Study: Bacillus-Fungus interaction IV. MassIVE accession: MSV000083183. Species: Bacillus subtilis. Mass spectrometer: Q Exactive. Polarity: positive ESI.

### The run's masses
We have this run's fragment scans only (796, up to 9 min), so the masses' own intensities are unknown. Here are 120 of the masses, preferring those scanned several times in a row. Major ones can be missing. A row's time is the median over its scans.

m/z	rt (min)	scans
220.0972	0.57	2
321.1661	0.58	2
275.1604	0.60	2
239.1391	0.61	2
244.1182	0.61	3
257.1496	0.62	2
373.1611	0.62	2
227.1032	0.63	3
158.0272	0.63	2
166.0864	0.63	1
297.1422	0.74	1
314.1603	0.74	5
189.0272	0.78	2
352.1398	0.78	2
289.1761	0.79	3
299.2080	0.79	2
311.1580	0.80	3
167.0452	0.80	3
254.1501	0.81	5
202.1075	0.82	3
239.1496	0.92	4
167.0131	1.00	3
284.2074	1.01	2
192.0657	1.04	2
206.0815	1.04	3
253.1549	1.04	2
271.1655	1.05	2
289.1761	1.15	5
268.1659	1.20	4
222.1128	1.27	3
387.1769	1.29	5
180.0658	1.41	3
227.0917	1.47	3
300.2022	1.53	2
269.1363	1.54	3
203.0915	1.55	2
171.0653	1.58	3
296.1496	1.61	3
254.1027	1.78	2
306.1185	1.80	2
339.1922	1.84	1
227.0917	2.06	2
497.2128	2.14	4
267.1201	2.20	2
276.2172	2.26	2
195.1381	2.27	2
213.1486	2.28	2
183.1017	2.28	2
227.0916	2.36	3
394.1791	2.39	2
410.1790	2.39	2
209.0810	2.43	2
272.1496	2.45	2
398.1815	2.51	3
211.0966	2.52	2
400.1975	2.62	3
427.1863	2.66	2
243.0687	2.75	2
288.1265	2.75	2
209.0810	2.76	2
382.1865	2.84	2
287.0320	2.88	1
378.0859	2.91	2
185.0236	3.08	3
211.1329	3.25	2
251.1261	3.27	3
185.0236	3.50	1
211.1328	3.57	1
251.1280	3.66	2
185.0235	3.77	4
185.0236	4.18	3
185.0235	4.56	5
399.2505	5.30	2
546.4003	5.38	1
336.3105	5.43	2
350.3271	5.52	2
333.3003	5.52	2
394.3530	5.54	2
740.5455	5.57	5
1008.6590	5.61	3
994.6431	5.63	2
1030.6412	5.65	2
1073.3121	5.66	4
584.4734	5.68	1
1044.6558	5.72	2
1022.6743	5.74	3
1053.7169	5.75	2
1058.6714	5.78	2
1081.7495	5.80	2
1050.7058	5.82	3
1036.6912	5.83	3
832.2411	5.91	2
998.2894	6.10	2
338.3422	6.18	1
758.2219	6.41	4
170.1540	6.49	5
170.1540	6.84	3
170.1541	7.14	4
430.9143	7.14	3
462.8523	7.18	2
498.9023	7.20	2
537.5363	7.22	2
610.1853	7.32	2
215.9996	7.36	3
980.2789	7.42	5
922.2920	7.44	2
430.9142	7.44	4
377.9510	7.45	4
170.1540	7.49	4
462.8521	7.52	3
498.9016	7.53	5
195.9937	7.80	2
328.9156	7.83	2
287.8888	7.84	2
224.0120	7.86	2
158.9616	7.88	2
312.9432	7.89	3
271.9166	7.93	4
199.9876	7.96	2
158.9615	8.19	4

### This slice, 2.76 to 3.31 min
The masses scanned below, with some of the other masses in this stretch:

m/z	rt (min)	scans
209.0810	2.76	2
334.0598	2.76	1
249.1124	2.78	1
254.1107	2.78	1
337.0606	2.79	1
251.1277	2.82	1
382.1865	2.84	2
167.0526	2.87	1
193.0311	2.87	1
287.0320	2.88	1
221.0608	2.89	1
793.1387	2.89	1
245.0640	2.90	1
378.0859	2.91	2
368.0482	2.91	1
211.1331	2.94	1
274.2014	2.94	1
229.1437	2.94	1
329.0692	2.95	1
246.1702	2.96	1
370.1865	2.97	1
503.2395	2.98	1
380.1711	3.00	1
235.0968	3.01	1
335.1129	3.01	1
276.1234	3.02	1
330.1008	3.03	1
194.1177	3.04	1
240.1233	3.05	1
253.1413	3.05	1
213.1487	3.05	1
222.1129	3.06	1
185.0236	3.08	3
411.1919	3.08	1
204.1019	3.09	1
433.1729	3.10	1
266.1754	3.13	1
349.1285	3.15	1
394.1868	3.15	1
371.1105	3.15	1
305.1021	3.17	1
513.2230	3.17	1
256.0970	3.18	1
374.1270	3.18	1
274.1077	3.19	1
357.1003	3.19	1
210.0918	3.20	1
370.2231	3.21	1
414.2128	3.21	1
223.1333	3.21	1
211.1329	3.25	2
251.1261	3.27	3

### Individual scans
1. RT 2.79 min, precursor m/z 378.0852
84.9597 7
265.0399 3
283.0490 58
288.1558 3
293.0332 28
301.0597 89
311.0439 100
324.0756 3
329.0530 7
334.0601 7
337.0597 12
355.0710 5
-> Candidate ion formulas, none certain: C12H21NNaO9S+, score 0.14. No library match.

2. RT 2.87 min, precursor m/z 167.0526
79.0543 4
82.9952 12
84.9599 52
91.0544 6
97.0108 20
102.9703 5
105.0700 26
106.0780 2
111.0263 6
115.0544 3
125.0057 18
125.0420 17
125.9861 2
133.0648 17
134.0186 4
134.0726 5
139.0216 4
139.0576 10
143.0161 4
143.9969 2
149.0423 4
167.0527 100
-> Ion formula probably C9H11OS+. Confidence 0.81.
Peak formulas, by exact mass: 167.0527: precursor; 149.0423: C9H9S+ (H2O lost); 139.0576: C8H11S+ (CO lost); 139.0216: C7H7OS+ (C2H4 lost); 133.0648: C9H9O+ (H2S lost); 125.0420: C7H9S+ (C2H2O lost); 125.0057: C6H5OS+ (C3H6 lost); 115.0544: C9H7+; 111.0263: C6H7S+ (C3H4O lost); 105.0700: C8H9+ (CH2OS lost); 97.0108: C5H5S+ (C4H6O lost); 91.0544: C7H7+ (C2H4OS lost); 82.9952: C4H3S+ (C5H8O lost); 79.0543: C6H7+ (C3H4OS lost)

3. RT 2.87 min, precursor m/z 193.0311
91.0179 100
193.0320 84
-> Ion formula probably C10H9O2S+. Possibly formed in the source. Confidence 0.68.

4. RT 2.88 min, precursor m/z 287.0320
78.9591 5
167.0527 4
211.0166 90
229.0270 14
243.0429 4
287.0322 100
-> Candidate ion formulas, none certain: C10H11N2O6S+, score 0.20; C16H8NaO4+, score 0.12. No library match.

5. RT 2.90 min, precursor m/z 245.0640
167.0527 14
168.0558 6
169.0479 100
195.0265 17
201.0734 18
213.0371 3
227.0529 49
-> Ion formula probably C8H14NaO7+. Confidence 0.61.
Peak formulas, by exact mass: 227.0529: C8H12NaO6+ (H2O lost); 201.0734: C7H14NaO5+ (CO2 lost); 169.0479: C6H10NaO4+ (C2H4O3 lost)

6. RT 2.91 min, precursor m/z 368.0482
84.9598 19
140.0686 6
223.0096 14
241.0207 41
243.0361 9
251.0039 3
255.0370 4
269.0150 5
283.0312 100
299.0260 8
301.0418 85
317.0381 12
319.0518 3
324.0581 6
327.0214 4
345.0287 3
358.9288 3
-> No confident formula. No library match.

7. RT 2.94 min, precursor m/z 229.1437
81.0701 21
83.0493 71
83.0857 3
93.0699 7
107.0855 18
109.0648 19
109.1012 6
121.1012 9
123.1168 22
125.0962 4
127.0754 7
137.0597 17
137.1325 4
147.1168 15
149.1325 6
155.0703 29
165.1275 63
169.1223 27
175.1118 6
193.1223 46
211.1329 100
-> Likely formula C12H20O4 ([M+H]+, ion C12H21O4+). Confidence 0.95.
Peak formulas, by exact mass: 211.1329: C12H19O3+ (H2O lost); 193.1223: C12H17O2+ (2 H2O lost); 175.1118: C12H15O+ (3 H2O lost); 169.1223: C10H17O2+ (C2H4O2 lost); 165.1275: C11H17O+ (CH2O2 + H2O lost); 155.0703: C8H11O3+ (C4H10O lost); 149.1325: C11H17+ (CH4O4 lost); 147.1168: C11H15+; 137.1325: C10H17+ (C2H4O4 lost); 127.0754: C7H11O2+; 125.0962: C8H13O+; 123.1168: C9H15+; 121.1012: C9H13+; 109.1012: C8H13+; 109.0648: C7H9O+; 107.0855: C8H11+; 93.0699: C7H9+; 83.0493: C5H7O+; 81.0701: C6H9+

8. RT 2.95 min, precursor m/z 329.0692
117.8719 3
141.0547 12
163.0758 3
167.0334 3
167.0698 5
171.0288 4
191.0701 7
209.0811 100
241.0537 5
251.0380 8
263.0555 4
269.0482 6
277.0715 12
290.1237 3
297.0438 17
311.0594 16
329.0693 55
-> The ion is C14H17O7S+. Confidence 0.98.
Peak formulas, by exact mass: 329.0693: precursor; 311.0594: C14H15O6S+ (H2O lost); 297.0438: C13H13O6S+ (CH4O lost); 277.0715: C14H13O6+; 269.0482: C12H13O5S+ (C2H4O2 lost); 251.0380: C12H11O4S+ (C2H6O3 lost); 241.0537: C11H13O4S+ (C3H4O3 lost); 209.0811: C11H13O4+; 191.0701: C11H11O3+; 167.0698: C9H11O3+; 141.0547: C7H9O3+

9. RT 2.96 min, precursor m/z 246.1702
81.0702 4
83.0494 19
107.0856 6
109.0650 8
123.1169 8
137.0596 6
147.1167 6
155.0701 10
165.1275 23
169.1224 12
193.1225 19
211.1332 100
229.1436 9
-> Comes out with scan 7, and the two masses fit one molecule, C12H20O4, as [M+H]+ there and [M+NH4]+ here. That would make the ion C12H24NO4+.
Peak formulas, by exact mass: 229.1436: C12H21O4+ (NH3 lost); 211.1332: C12H19O3+ (H2O + NH3 lost); 193.1225: C12H17O2+ (2 H2O + NH3 lost); 169.1224: C10H17O2+ (C2H7NO2 lost); 165.1275: C11H17O+; 147.1167: C11H15+; 123.1169: C9H15+; 109.0650: C7H9O+; 107.0856: C8H11+; 83.0494: C5H7O+; 81.0702: C6H9+

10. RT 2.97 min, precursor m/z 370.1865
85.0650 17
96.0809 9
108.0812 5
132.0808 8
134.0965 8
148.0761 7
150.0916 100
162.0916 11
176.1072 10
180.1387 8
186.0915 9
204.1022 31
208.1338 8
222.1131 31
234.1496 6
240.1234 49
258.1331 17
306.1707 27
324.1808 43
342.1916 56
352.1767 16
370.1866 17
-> Likely formula C18H27NO7 ([M+H]+, ion C18H28NO7+). Confidence 0.83.
Peak formulas, by exact mass: 370.1866: precursor; 352.1767: C18H26NO6+ (H2O lost); 342.1916: C17H28NO6+ (CO lost); 324.1808: C17H26NO5+ (CH2O2 lost); 306.1707: C17H24NO4+ (CH2O2 + H2O lost); 258.1331: C12H20NO5+; 240.1234: C12H18NO4+; 234.1496: C14H20NO2+; 222.1131: C12H16NO3+; 208.1338: C12H18NO2+; 204.1022: C12H14NO2+; 186.0915: C12H12NO+; 180.1387: C11H18NO+; 176.1072: C11H14NO+; 162.0916: C10H12NO+; 150.0916: C9H12NO+; 148.0761: C9H10NO+; 134.0965: C9H12N+; 132.0808: C9H10N+; 108.0812: C7H10N+; 96.0809: C6H10N+; 85.0650: C5H9O+

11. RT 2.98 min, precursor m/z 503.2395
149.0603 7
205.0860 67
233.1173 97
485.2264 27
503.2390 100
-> Ion formula probably C26H35N2O8+. Confidence 0.78.
Peak formulas, by exact mass: 503.2390: precursor; 485.2264: C26H33N2O7+ (H2O lost); 233.1173: C14H17O3+; 205.0860: C12H13O3+; 149.0603: C9H9O2+

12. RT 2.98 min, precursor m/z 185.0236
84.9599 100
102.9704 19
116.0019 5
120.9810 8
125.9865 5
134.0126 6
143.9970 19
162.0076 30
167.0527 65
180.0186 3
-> Probably not a sample metabolite as such: calcium adduct ion, CaC5H9N2O3+. Confidence 0.93.

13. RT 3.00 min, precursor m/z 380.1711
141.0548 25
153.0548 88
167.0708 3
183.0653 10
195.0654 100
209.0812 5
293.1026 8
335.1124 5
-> Ion formula probably C19H26NO7+. Confidence 0.58.
Peak formulas, by exact mass: 335.1124: C17H19O7+ (C2H7N lost); 293.1026: C15H17O6+ (C4H9NO lost); 209.0812: C11H13O4+; 195.0654: C10H11O4+; 183.0653: C9H11O4+; 153.0548: C8H9O3+; 141.0548: C7H9O3+

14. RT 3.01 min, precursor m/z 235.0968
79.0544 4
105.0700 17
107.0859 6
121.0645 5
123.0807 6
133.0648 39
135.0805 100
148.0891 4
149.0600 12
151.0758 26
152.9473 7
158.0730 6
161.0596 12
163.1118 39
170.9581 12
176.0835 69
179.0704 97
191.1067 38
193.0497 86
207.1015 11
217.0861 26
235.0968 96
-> The ion is C13H15O4+. Confidence 1.00.
Peak formulas, by exact mass: 235.0968: precursor; 217.0861: C13H13O3+ (H2O lost); 207.1015: C12H15O3+ (CO lost); 193.0497: C10H9O4+ (C3H6 lost); 191.1067: C12H15O2+ (CO2 lost); 179.0704: C10H11O3+ (C3H4O lost); 176.0835: C11H12O2+•; 163.1118: C11H15O+ (C2O3 lost); 161.0596: C10H9O2+ (C3H6O2 lost); 151.0758: C9H11O2+ (C4H4O2 lost); 149.0600: C9H9O2+ (C4H6O2 lost); 135.0805: C9H11O+; 133.0648: C9H9O+; 123.0807: C8H11O+; 121.0645: C8H9O+; 107.0859: C8H11+; 105.0700: C8H9+; 79.0544: C6H7+

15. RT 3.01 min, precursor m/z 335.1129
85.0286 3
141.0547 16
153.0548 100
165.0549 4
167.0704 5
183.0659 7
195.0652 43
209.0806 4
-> Likely formula C17H18O7 ([M+H]+, ion C17H19O7+). Confidence 0.98.
Peak formulas, by exact mass: 209.0806: C11H13O4+; 195.0652: C10H11O4+; 183.0659: C9H11O4+; 167.0704: C9H11O3+; 153.0548: C8H9O3+; 141.0547: C7H9O3+

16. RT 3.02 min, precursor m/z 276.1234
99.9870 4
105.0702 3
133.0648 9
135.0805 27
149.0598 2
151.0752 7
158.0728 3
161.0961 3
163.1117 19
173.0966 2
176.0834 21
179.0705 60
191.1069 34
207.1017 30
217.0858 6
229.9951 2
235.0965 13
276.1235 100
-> The ion is C15H18NO4+. Confidence 0.97.
Peak formulas, by exact mass: 276.1235: precursor; 235.0965: C13H15O4+ (C2H3N lost); 217.0858: C13H13O3+ (C2H5NO lost); 207.1017: C12H15O3+ (C3H3NO lost); 191.1069: C12H15O2+ (C3H3NO2 lost); 179.0705: C10H11O3+ (C5H7NO lost); 176.0834: C11H12O2+•; 173.0966: C12H13O+; 163.1117: C11H15O+; 161.0961: C11H13O+; 151.0752: C9H11O2+; 135.0805: C9H11O+; 133.0648: C9H9O+; 105.0702: C8H9+

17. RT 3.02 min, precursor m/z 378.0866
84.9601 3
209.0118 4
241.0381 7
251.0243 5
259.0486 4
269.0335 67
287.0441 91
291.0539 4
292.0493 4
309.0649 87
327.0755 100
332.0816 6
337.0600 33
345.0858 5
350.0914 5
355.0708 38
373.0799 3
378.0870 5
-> Likely metal adduct ion. Confidence 0.52.

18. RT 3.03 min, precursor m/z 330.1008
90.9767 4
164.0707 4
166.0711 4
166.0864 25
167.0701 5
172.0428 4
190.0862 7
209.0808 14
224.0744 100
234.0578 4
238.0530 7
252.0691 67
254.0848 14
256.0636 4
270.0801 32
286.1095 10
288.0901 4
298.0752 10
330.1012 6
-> Likely formula C14H19NO6S ([M+H]+, ion C14H20NO6S+). Confidence 0.93. Class: Carboxylic acids and derivatives.
Peak formulas, by exact mass: 330.1012: precursor; 298.0752: C13H16NO5S+ (CH4O lost); 288.0901: C12H18NO5S+ (C2H2O lost); 286.1095: C13H20NO4S+ (CO2 lost); 270.0801: C12H16NO4S+ (C2H4O2 lost); 254.0848: C12H16NO3S+ (C2H4O3 lost); 252.0691: C12H14NO3S+ (C2H6O3 lost); 238.0530: C11H12NO3S+ (C3H8O3 lost); 234.0578: C12H12NO2S+; 224.0744: C11H14NO2S+; 209.0808: C11H13O4+; 190.0862: C11H12NO2+; 172.0428: C7H10NO2S+; 167.0701: C9H11O3+; 166.0864: C9H12NO2+

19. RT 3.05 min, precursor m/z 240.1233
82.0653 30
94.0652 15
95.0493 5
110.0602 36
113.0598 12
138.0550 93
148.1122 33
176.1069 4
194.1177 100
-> Likely formula C12H17NO4 ([M+H]+, ion C12H18NO4+). Confidence 0.95.
Peak formulas, by exact mass: 194.1177: C11H16NO2+ (CH2O2 lost); 176.1069: C11H14NO+ (CH2O2 + H2O lost); 148.1122: C10H14N+ (C2H4O4 lost); 138.0550: C7H8NO2+; 113.0598: C6H9O2+; 110.0602: C6H8NO+; 95.0493: C6H7O+; 94.0652: C6H8N+; 82.0653: C5H8N+

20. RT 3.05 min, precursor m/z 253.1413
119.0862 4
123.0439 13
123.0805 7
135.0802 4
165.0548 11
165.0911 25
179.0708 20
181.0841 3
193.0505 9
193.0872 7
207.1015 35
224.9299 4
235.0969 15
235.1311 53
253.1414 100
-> Precursor loses H2O to 235.1311. No confident formula. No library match.

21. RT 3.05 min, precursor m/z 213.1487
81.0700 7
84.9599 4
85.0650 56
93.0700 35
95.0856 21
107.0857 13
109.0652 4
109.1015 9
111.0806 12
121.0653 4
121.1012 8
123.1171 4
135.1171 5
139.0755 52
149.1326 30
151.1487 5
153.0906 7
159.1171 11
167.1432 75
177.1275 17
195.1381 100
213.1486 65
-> Likely formula C12H20O3 ([M+H]+, ion C12H21O3+). Confidence 0.98.
Peak formulas, by exact mass: 213.1486: precursor; 195.1381: C12H19O2+ (H2O lost); 177.1275: C12H17O+ (2 H2O lost); 167.1432: C11H19O+ (CH2O2 lost); 159.1171: C12H15+ (3 H2O lost); 153.0906: C9H13O2+ (C3H8O lost); 151.1487: C11H19+ (CH2O3 lost); 149.1326: C11H17+ (CH2O2 + H2O lost); 139.0755: C8H11O2+ (C4H10O lost); 135.1171: C10H15+ (C2H6O3 lost); 123.1171: C9H15+ (C3H6O3 lost); 121.1012: C9H13+ (C3H8O3 lost); 111.0806: C7H11O+; 109.1015: C8H13+; 109.0652: C7H9O+; 107.0857: C8H11+; 95.0856: C7H11+; 93.0700: C7H9+; 85.0650: C5H9O+; 81.0700: C6H9+

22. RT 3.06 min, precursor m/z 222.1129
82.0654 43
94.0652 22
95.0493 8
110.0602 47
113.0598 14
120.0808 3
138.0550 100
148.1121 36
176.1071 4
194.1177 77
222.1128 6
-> Appears at about the same time as scan 19, and together they fit one molecule, C12H17NO4, as [M+H]+ there and [M+H-H2O]+ here. The ion is then C12H16NO3+.
Chance of each structure for C12H15NO3 [M+H]+: CCC(C)C1C(=O)OCc2ccc(C=O)n21 42%; Cc1ccc(C=O)n1C1C(=O)OC(C)C1C (in silico) 3%; other 55%
Peak formulas, by exact mass: 222.1128: precursor; 194.1177: C11H16NO2+ (CO lost); 148.1121: C10H14N+ (C2H2O3 lost); 138.0550: C7H8NO2+ (C5H8O lost); 113.0598: C6H9O2+; 110.0602: C6H8NO+; 95.0493: C6H7O+; 94.0652: C6H8N+; 82.0654: C5H8N+

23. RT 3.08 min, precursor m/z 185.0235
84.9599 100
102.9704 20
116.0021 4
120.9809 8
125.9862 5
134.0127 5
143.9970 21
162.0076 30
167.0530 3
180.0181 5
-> Probably not a sample metabolite as such: calcium adduct ion, CaC5H9N2O3+. Confidence 0.93.

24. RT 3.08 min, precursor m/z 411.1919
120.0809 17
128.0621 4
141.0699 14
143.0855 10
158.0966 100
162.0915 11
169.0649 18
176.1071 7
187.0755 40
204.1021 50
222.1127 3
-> Likely formula C23H26N2O5 ([M+H]+, ion C23H27N2O5+). Confidence 0.97.
Peak formulas, by exact mass: 204.1021: C12H14NO2+; 187.0755: C12H11O2+; 176.1071: C11H14NO+; 169.0649: C12H9O+; 162.0915: C10H12NO+; 158.0966: C11H12N+; 143.0855: C11H11+; 141.0699: C11H9+; 120.0809: C8H10N+

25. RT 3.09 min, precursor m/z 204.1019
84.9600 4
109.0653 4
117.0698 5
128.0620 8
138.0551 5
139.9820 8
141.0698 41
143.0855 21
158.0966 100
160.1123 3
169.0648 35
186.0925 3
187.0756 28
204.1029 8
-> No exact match. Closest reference: a known compound, NC(Cc1cccc2ccccc12)C(=O)O ([M+H]+ 216.1019), shifted by -12.0000 (-C). That gives C12H13NO2 ([M+H]+). The link is tentative.
Peak formulas, by exact mass: 204.1029: precursor; 187.0756: C12H11O2+ (NH3 lost); 169.0648: C12H9O+ (H2O + NH3 lost); 158.0966: C11H12N+ (CH2O2 lost); 143.0855: C11H11+ (CH3NO2 lost); 141.0698: C11H9+ (CH5NO2 lost); 117.0698: C9H9+ (C3H5NO2 lost)

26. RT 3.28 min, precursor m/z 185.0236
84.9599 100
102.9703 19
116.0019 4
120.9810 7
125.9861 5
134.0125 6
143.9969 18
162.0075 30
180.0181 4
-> Probably not a sample metabolite as such: calcium adduct ion, CaC5H9N2O3+. Confidence 0.93.

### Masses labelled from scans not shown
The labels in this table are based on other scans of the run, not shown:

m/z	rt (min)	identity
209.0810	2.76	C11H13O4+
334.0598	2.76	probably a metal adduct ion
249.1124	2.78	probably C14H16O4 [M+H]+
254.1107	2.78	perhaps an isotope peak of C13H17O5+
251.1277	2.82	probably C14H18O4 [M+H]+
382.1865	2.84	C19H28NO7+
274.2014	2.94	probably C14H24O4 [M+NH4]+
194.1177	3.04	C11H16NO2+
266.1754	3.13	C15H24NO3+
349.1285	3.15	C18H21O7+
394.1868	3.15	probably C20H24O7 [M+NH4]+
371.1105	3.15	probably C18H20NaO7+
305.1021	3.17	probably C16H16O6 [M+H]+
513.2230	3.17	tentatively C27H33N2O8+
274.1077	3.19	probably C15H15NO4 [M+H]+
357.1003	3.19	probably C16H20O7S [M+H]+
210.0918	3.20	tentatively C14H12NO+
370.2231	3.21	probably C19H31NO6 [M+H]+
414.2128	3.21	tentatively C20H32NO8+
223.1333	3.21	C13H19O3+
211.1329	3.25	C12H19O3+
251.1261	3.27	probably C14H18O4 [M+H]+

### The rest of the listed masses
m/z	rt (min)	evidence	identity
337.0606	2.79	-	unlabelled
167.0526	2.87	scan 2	tentatively C9H11OS+
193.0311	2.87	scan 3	tentatively C10H9O2S+
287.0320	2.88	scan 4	unlabelled
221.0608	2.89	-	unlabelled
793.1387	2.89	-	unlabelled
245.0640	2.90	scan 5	tentatively C8H14NaO7+
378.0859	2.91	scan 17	probably a metal adduct ion
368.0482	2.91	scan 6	unlabelled
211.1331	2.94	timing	probably [M+H-H2O]+ of the molecule that gives 229.1437 (C12H20O4)
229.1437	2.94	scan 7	probably C12H20O4 [M+H]+
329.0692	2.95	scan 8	C14H17O7S+
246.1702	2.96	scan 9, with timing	probably [M+NH4]+ of the molecule that gives 229.1437 (C12H20O4)
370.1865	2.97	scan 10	probably C18H27NO7 [M+H]+
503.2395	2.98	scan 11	tentatively C26H35N2O8+
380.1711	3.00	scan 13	tentatively C19H26NO7+
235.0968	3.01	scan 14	C13H15O4+
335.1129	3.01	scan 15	probably C17H18O7 [M+H]+
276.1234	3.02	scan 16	C15H18NO4+
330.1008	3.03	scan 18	probably C14H19NO6S [M+H]+
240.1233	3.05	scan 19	probably C12H17NO4 [M+H]+
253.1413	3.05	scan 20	unlabelled
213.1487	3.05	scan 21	probably C12H20O3 [M+H]+
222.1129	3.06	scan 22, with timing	probably [M+H-H2O]+ of the molecule that gives 240.1233 (C12H17NO4)
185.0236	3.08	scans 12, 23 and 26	probably a calcium adduct ion
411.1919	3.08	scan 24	probably C23H26N2O5 [M+H]+
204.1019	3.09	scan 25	probably C12H13NO2 [M+H]+
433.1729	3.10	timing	probably [M+Na]+ of the molecule that gives 411.1919 (C23H26N2O5)
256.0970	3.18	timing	probably [M+H-H2O]+ of the molecule that gives 274.1077 (C15H15NO4)
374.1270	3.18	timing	probably [M+NH4]+ of the molecule that gives 357.1003 (C16H20O7S)

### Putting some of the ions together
- At 2.94 min, 3 masses probably come from one molecule, C12H20O4: 229.1437 [M+H]+, 246.1702 [M+NH4]+ and 211.1331 [M+H-H2O]+.
- At 3.05 min, 2 masses probably come from one molecule, C12H17NO4: 240.1233 [M+H]+ and 222.1129 [M+H-H2O]+.
- At 3.08 min, 2 masses probably come from one molecule, C23H26N2O5: 411.1919 [M+H]+ and 433.1729 [M+Na]+.
- At 3.19 min, 2 masses probably come from one molecule, C15H15NO4: 274.1077 [M+H]+ and 256.0970 [M+H-H2O]+.
- At 3.19 min, 2 masses probably come from one molecule, C16H20O7S: 357.1003 [M+H]+ and 374.1270 [M+NH4]+.